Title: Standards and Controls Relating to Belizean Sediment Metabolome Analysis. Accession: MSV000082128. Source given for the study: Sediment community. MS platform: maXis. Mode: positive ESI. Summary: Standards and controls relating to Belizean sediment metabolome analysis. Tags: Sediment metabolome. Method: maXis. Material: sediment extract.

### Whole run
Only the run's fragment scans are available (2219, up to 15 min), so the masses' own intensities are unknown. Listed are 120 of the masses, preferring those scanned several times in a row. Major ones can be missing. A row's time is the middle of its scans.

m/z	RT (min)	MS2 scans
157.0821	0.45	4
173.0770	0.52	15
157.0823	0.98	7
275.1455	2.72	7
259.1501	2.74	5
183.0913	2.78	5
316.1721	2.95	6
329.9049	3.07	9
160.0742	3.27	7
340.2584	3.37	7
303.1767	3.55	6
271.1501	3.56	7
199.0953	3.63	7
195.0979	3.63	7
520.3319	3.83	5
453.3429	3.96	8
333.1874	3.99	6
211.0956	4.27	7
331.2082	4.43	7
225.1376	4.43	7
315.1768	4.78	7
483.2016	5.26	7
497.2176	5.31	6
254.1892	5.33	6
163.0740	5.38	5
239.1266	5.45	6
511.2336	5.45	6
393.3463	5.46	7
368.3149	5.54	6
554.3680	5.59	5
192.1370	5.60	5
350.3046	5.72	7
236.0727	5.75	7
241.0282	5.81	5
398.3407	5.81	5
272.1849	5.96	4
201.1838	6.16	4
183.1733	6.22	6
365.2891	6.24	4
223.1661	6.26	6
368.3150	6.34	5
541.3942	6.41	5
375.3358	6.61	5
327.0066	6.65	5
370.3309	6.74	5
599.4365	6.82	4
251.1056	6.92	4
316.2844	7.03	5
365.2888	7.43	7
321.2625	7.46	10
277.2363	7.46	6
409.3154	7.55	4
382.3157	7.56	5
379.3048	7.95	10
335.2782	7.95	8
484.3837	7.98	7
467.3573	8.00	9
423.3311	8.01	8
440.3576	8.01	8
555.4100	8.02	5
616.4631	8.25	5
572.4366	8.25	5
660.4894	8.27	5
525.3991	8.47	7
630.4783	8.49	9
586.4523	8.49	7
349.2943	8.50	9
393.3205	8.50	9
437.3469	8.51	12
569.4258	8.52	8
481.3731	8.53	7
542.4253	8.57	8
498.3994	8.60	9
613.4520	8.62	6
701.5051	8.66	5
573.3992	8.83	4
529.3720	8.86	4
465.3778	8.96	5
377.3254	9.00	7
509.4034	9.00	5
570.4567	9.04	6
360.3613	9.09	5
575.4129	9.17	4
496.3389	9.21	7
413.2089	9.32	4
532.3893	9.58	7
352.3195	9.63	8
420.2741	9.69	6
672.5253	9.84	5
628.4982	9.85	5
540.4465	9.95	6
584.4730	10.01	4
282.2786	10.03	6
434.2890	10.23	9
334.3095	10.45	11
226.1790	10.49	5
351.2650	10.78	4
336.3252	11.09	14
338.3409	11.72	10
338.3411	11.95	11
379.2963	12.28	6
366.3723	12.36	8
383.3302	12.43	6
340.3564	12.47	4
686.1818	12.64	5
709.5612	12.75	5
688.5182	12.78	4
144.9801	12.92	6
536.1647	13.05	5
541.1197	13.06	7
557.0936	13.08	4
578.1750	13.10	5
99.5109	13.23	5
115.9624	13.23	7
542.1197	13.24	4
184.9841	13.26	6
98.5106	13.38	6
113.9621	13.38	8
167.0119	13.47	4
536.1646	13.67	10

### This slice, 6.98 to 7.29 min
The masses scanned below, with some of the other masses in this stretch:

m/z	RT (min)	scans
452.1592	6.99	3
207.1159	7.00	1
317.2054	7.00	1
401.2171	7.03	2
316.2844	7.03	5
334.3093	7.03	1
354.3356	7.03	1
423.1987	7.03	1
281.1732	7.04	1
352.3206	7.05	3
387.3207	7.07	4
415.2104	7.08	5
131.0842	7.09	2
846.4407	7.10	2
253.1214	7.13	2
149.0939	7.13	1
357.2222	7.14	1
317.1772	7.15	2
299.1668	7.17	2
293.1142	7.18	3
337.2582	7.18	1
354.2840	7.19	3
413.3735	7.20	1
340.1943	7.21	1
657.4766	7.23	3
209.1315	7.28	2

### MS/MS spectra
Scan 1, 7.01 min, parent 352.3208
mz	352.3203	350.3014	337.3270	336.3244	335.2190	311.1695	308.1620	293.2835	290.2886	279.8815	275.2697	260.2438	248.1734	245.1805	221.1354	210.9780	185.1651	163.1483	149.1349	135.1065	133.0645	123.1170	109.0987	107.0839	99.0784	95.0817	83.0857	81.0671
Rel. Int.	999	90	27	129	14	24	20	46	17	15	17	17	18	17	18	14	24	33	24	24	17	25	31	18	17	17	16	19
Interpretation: Best ion formula, uncertain: C22H42NO2+.

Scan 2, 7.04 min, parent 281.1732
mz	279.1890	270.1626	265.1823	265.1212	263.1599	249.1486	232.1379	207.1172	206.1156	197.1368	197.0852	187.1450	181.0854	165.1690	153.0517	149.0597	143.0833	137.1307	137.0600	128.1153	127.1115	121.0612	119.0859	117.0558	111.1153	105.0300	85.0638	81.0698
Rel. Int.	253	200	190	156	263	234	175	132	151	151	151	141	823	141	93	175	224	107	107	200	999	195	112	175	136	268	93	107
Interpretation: Formula candidates: C16H25O4+, score 0.25. By mass alone: 127.1115 C8H15O+, 81.0698 C6H9+.

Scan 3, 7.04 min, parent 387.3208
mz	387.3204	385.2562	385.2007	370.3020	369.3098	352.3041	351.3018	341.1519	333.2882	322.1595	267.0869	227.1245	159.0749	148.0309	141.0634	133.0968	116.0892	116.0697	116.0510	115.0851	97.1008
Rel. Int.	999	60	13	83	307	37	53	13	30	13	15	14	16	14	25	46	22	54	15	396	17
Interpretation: Ion C21H43N2O4+, likely [M+H]+ of C21H42N2O4; structure open. This scan alone may not settle the call.
Annotated peaks: 97.1008 C7H13+; 115.0851 C5H11N2O+; 116.0697 C5H10NO2+; 133.0968 C5H13N2O2+; 333.2882 C21H37N2O+ (3 H2O lost); 369.3098 C21H41N2O3+ (H2O lost); 387.3204 C21H43N2O4+ precursor

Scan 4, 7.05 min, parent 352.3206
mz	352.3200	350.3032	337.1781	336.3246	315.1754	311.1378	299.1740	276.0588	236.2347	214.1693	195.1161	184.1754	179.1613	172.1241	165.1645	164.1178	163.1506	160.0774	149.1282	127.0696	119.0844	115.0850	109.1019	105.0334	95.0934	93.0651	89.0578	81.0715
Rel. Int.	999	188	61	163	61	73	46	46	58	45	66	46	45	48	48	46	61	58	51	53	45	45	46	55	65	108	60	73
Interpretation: The ion is C22H42NO2+.

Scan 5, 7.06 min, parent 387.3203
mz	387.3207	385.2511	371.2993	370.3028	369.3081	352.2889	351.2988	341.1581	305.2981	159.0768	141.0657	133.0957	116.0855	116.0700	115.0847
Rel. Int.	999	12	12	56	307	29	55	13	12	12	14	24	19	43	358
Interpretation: The ion is C21H43N2O4+. This scan alone may not settle the call.

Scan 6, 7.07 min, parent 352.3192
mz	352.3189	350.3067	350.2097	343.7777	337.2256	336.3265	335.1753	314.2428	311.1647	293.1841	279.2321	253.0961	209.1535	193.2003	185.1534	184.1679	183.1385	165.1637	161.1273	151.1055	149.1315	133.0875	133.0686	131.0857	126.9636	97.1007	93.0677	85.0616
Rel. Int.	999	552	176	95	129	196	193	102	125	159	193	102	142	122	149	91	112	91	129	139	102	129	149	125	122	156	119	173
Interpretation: Best ion formula, uncertain: C22H42NO2+. This scan alone may not settle the call.

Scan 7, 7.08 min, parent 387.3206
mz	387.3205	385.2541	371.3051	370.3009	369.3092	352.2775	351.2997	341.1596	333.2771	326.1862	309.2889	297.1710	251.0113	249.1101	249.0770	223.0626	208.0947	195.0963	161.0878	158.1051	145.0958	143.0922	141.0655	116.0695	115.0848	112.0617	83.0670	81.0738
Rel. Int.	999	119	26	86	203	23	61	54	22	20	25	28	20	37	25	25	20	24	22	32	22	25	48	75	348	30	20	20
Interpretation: Ion C21H43N2O4+, likely [M+H]+ of C21H42N2O4; structure open.
Annotated peaks: 115.0848 C5H11N2O+; 116.0695 C5H10NO2+; 141.0655 C6H9N2O2+; 145.0958 C6H13N2O2+; 309.2889 C19H37N2O+ (C2H6O3 lost); 369.3092 C21H41N2O3+ (H2O lost); 387.3205 C21H43N2O4+ precursor

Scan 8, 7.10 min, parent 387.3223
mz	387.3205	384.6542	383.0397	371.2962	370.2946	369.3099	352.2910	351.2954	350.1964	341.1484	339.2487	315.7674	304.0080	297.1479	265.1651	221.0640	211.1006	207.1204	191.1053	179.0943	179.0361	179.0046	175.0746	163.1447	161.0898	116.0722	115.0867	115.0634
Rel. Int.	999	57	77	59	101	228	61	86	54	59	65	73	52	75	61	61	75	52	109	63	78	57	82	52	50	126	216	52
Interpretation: The ion is C21H43N2O4+. This scan alone may not settle the call.

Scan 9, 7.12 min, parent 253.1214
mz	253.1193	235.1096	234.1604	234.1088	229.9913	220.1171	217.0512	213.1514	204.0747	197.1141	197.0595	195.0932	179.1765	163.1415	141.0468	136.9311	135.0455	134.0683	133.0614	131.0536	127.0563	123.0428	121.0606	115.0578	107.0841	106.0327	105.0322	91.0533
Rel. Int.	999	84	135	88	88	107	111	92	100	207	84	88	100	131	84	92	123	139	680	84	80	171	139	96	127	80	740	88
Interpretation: The ion is C17H17O2+.

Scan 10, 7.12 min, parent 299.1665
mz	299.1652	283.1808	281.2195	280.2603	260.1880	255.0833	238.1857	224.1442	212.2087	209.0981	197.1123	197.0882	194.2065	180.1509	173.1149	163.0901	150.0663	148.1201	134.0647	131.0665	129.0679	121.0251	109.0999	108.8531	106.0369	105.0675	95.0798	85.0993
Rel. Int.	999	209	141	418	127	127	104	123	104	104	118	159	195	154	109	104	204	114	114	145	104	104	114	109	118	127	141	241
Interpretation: By mass alone: 109.0999 C8H13+.

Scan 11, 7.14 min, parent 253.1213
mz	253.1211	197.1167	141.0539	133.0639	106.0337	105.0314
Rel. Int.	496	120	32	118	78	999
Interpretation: Best ion formula, uncertain: C17H17O2+. This scan alone may not settle the call. Much of the strong signal is not assigned to this ion.

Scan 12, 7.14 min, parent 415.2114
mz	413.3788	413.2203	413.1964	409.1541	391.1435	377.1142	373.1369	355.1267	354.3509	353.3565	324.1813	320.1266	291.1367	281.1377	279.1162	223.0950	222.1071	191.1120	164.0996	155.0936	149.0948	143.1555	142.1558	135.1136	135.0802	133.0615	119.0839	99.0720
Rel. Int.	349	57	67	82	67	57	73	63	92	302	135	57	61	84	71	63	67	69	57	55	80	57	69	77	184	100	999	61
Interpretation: Best ion formula, uncertain: C24H31O6+.
Annotated peaks: 119.0839 C9H11+; 135.0802 C9H11O+; 149.0948 C10H13O+; 223.0950 C12H15O4+
Structure candidates, most likely first: CCc1ccc(C2OC3COC(c4ccc(CC)cc4)OC3C(C(O)CO)O2)cc1 as [M+H]+, p=0.13; Dimethyldibenzylidene sorbitol, Cc1ccc(C2OC3COC(c4ccc(C)c(C)c4)OC3C(C(O)CO)O2)cc1C as [M+H]+, p=0.09; Schizandrin, COc1cc2c(c(OC)c1OC)-c1c(cc(OC)c(OC)c1OC)CC(C)(O)C(C)C2 as [M+H-H2O]+, p=0.05; something else, p=0.73

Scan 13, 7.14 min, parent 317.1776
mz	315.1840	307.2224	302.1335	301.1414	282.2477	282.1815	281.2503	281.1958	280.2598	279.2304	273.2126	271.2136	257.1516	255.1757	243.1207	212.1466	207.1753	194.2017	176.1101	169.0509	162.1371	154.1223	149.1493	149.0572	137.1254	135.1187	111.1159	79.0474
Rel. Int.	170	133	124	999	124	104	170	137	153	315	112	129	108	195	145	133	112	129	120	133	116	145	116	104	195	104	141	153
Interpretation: By mass alone: 111.1159 C8H15+.

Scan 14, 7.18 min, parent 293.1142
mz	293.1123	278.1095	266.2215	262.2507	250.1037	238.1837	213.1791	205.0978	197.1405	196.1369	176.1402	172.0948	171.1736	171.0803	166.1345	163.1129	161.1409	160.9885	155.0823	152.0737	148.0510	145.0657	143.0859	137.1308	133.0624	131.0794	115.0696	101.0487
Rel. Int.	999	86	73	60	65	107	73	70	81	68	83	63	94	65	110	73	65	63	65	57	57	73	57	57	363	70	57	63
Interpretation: By mass alone: 137.1308 C10H17+.

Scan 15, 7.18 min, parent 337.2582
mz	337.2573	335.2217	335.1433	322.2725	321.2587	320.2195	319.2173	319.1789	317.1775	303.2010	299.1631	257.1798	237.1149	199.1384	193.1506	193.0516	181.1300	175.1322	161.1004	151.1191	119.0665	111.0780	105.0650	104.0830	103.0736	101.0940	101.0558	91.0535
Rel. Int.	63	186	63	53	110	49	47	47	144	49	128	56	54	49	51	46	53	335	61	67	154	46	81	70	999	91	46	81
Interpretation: By mass alone: 105.0650 C3H9N2O2+, 91.0535 C7H7+.

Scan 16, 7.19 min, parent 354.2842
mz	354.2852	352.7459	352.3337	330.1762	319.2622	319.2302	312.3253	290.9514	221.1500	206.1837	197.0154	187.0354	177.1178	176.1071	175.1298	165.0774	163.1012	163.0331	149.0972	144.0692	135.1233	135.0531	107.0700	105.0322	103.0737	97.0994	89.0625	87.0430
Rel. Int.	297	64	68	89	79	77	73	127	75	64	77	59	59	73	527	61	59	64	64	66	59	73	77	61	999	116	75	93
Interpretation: By mass alone: 107.0700 C4H11O3+, 87.0430 C4H7O2+.

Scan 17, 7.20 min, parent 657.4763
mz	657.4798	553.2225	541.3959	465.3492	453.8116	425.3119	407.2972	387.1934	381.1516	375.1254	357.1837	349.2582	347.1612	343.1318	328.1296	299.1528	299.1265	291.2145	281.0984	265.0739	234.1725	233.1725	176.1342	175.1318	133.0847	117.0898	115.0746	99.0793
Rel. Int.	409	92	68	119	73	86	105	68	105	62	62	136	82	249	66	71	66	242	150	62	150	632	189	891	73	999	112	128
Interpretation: [M+H]+ of C33H68O12, probably PPG (11), CC(O)COC(C)COC(C)COC(C)COC(C)COC(C)COC(C)COC(C)COC(C)COC(C)COC(C)CO.
Annotated peaks: 99.0793 C6H11O+; 115.0746 C6H11O2+; 117.0898 C6H13O2+; 133.0847 C6H13O3+; 175.1318 C9H19O3+; 233.1725 C12H25O4+; 291.2145 C15H31O5+; 407.2972 C21H43O7+; 657.4798 C33H69O12+ precursor
Structure candidates for C33H68O12 [M+H]+, most likely first: PPG (11), CC(O)COC(C)COC(C)COC(C)COC(C)COC(C)COC(C)COC(C)COC(C)COC(C)COC(C)CO, p=0.85; something else, p=0.15

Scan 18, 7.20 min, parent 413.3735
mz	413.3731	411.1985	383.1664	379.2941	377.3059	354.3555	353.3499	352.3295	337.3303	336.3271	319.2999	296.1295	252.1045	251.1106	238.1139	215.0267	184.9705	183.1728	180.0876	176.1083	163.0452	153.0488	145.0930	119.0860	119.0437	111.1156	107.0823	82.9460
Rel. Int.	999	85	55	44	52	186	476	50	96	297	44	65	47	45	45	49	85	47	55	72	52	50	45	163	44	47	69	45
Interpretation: Precursor loses C2H4O2 to 353.3499. By mass alone: 111.1156 C8H15+.

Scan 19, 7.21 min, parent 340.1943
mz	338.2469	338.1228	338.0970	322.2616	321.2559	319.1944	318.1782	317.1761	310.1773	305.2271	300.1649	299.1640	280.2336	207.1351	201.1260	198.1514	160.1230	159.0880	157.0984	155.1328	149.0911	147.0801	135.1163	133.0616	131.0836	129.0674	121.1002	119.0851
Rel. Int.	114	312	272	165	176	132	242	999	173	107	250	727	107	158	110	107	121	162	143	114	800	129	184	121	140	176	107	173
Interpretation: By mass alone: 149.0911 C5H13N2O3+, 135.1163 C10H15+, 121.1002 C9H13+, 119.0851 C9H11+.

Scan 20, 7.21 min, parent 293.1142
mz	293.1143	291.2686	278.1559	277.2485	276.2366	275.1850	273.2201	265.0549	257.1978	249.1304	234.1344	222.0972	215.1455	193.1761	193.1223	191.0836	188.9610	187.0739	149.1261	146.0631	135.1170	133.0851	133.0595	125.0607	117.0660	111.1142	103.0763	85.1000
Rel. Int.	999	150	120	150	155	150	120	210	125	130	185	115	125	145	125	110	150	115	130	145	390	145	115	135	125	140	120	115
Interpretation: By mass alone: 133.0851 C6H13O3+, 85.1000 C6H13+. Often a marker: 133.0851 (polyethylene glycol unit); isomers are possible.

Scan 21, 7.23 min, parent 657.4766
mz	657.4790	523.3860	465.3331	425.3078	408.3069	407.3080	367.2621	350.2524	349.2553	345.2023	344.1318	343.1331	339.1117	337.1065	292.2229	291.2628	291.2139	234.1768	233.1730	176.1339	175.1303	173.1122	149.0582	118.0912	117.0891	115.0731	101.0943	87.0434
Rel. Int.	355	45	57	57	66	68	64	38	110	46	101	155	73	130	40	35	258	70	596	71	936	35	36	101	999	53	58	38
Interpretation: Best ion formula, uncertain: C33H69O12+. This scan alone may not settle the call. Much of the strong signal is not assigned to this ion.

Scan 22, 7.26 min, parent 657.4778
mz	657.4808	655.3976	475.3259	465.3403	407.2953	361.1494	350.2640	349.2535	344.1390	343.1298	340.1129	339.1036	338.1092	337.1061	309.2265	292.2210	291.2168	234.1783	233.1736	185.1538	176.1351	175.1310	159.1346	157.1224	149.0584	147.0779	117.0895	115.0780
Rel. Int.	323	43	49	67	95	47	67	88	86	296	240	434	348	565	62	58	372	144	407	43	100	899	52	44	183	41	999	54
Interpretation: [M+H]+ of C33H68O12, probably PPG (11), CC(O)COC(C)COC(C)COC(C)COC(C)COC(C)COC(C)COC(C)COC(C)COC(C)COC(C)CO.
Annotated peaks: 117.0895 C6H13O2+; 149.0584 C9H9O2+; 175.1310 C9H19O3+; 233.1736 C12H25O4+; 465.3403 C24H49O8+; 657.4808 C33H69O12+ precursor
Structure candidates for C33H68O12 [M+H]+, most likely first: PPG (11), CC(O)COC(C)COC(C)COC(C)COC(C)COC(C)COC(C)COC(C)COC(C)COC(C)COC(C)CO, p=0.85; something else, p=0.15

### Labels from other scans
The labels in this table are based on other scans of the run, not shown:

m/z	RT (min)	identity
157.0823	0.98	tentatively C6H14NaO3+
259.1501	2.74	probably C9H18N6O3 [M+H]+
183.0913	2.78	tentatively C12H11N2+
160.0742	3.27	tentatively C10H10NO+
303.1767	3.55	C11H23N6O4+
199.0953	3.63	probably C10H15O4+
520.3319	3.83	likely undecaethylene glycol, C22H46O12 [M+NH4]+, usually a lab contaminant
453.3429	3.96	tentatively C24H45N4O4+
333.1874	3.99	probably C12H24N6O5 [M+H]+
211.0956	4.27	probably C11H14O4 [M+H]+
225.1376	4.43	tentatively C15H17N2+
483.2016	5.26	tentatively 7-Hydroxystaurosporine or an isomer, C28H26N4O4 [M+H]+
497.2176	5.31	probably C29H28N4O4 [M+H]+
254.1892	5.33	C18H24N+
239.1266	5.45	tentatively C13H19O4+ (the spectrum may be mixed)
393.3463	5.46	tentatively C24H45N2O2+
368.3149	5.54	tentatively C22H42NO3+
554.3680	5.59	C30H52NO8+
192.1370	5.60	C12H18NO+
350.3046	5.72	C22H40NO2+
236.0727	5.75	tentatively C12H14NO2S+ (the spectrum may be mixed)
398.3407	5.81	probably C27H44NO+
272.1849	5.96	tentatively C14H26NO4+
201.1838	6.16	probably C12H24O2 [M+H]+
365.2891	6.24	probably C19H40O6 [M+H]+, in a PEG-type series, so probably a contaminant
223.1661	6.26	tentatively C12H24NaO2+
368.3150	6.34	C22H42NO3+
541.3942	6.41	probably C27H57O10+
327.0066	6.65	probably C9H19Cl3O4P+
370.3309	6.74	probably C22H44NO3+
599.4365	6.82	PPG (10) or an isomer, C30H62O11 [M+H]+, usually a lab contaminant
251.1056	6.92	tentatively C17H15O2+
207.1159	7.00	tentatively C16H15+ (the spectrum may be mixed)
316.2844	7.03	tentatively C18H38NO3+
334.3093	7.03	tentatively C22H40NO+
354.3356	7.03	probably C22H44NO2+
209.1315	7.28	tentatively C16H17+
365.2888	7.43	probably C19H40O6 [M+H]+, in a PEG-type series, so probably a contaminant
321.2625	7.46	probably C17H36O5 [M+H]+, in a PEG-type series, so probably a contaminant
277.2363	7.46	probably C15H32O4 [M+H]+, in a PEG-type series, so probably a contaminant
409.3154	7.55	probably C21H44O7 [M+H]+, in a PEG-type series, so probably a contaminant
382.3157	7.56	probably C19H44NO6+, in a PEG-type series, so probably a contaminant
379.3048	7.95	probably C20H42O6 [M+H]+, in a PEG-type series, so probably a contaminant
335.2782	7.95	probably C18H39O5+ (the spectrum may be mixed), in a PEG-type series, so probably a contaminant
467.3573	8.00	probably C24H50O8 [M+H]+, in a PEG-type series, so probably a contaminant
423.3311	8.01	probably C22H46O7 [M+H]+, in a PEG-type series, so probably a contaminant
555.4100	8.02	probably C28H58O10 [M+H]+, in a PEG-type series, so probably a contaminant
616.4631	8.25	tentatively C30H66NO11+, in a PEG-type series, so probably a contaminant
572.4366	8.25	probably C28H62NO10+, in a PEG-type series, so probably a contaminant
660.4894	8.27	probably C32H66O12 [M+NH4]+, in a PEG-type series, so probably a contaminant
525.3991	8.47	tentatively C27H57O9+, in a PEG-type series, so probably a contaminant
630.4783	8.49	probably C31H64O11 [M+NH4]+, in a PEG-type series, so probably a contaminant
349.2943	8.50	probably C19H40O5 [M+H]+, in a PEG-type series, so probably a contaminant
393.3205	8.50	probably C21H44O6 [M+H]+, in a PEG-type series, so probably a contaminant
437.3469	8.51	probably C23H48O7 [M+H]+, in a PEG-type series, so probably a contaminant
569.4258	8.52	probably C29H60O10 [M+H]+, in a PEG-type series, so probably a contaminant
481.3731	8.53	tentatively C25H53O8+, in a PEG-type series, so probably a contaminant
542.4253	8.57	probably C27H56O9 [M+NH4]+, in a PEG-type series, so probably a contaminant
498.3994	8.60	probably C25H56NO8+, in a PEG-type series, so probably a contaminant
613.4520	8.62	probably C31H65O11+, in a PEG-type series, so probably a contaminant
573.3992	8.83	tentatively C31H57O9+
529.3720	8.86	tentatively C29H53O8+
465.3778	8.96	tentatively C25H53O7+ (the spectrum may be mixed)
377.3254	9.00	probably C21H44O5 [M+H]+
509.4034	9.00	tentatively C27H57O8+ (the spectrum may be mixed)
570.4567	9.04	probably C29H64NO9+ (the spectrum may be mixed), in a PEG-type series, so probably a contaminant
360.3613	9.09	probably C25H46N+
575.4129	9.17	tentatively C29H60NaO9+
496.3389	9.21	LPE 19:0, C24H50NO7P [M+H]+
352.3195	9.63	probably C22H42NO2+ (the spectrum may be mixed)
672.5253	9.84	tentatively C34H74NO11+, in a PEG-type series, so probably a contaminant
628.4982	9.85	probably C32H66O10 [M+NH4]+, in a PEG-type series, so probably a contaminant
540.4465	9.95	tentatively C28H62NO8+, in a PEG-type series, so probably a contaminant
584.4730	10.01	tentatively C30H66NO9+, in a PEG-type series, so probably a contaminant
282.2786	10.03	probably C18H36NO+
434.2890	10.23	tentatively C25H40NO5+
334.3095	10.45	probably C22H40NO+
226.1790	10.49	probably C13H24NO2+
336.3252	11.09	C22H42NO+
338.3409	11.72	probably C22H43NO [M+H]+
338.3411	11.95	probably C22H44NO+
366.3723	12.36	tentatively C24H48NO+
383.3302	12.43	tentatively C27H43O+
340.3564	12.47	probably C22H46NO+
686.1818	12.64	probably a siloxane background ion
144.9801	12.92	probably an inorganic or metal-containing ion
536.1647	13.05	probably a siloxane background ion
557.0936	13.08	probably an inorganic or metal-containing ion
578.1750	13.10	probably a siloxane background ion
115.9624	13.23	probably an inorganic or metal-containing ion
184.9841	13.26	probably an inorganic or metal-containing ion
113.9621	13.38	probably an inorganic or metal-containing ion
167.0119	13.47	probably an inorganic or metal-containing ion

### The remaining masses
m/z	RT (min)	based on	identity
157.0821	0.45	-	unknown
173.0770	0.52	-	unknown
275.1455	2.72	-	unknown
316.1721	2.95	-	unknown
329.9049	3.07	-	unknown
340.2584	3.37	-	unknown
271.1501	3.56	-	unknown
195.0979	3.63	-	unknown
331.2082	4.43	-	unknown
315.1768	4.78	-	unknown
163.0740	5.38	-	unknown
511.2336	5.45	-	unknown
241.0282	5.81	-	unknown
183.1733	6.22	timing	probably [M+H-H2O]+ of the molecule that gives 201.1838 (C12H24O2)
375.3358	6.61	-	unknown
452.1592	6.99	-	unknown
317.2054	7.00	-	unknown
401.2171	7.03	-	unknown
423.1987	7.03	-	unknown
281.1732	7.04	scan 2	unknown
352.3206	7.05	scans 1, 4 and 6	tentatively C22H42NO2+
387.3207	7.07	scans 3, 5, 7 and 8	probably C21H42N2O4 [M+H]+
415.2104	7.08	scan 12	tentatively C24H31O6+
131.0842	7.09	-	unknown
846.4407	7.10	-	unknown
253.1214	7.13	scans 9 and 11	probably C17H17O2+
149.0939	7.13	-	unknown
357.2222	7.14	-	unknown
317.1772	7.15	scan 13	unknown
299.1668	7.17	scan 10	unknown
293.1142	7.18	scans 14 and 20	unknown
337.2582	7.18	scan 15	unknown
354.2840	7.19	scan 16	unknown
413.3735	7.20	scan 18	unknown
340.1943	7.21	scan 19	unknown
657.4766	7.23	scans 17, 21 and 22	likely PPG (11), C33H68O12 [M+H]+, usually a lab contaminant
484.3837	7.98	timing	probably [M+NH4]+ of the molecule that gives 467.3573 (C24H50O8), in a PEG-type series, so probably a contaminant
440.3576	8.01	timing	probably [M+NH4]+ of the molecule that gives 423.3311 (C22H46O7), in a PEG-type series, so probably a contaminant
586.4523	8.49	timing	probably [M+NH4]+ of the molecule that gives 569.4258 (C29H60O10), in a PEG-type series, so probably a contaminant
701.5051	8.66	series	probably a PEG-type polymer or detergent, in a series with steps of C2H4O
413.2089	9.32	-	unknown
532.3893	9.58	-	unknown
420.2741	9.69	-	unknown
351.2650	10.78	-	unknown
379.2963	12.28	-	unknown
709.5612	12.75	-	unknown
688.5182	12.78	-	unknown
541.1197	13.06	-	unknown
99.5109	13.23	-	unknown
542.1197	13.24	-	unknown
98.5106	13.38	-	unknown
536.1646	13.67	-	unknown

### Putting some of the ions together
- At 6.16 min, 2 masses probably come from one molecule, C12H24O2: 201.1838 [M+H]+ and 183.1733 [M+H-H2O]+.
- At 8.00 min, 2 masses probably come from one molecule, C24H50O8, in a PEG-type series, so probably a contaminant: 467.3573 [M+H]+ and 484.3837 [M+NH4]+.
- At 8.01 min, 2 masses probably come from one molecule, C22H46O7, in a PEG-type series, so probably a contaminant: 423.3311 [M+H]+ and 440.3576 [M+NH4]+.
- At 8.52 min, 2 masses probably come from one molecule, C29H60O10, in a PEG-type series, so probably a contaminant: 569.4258 [M+H]+ and 586.4523 [M+NH4]+.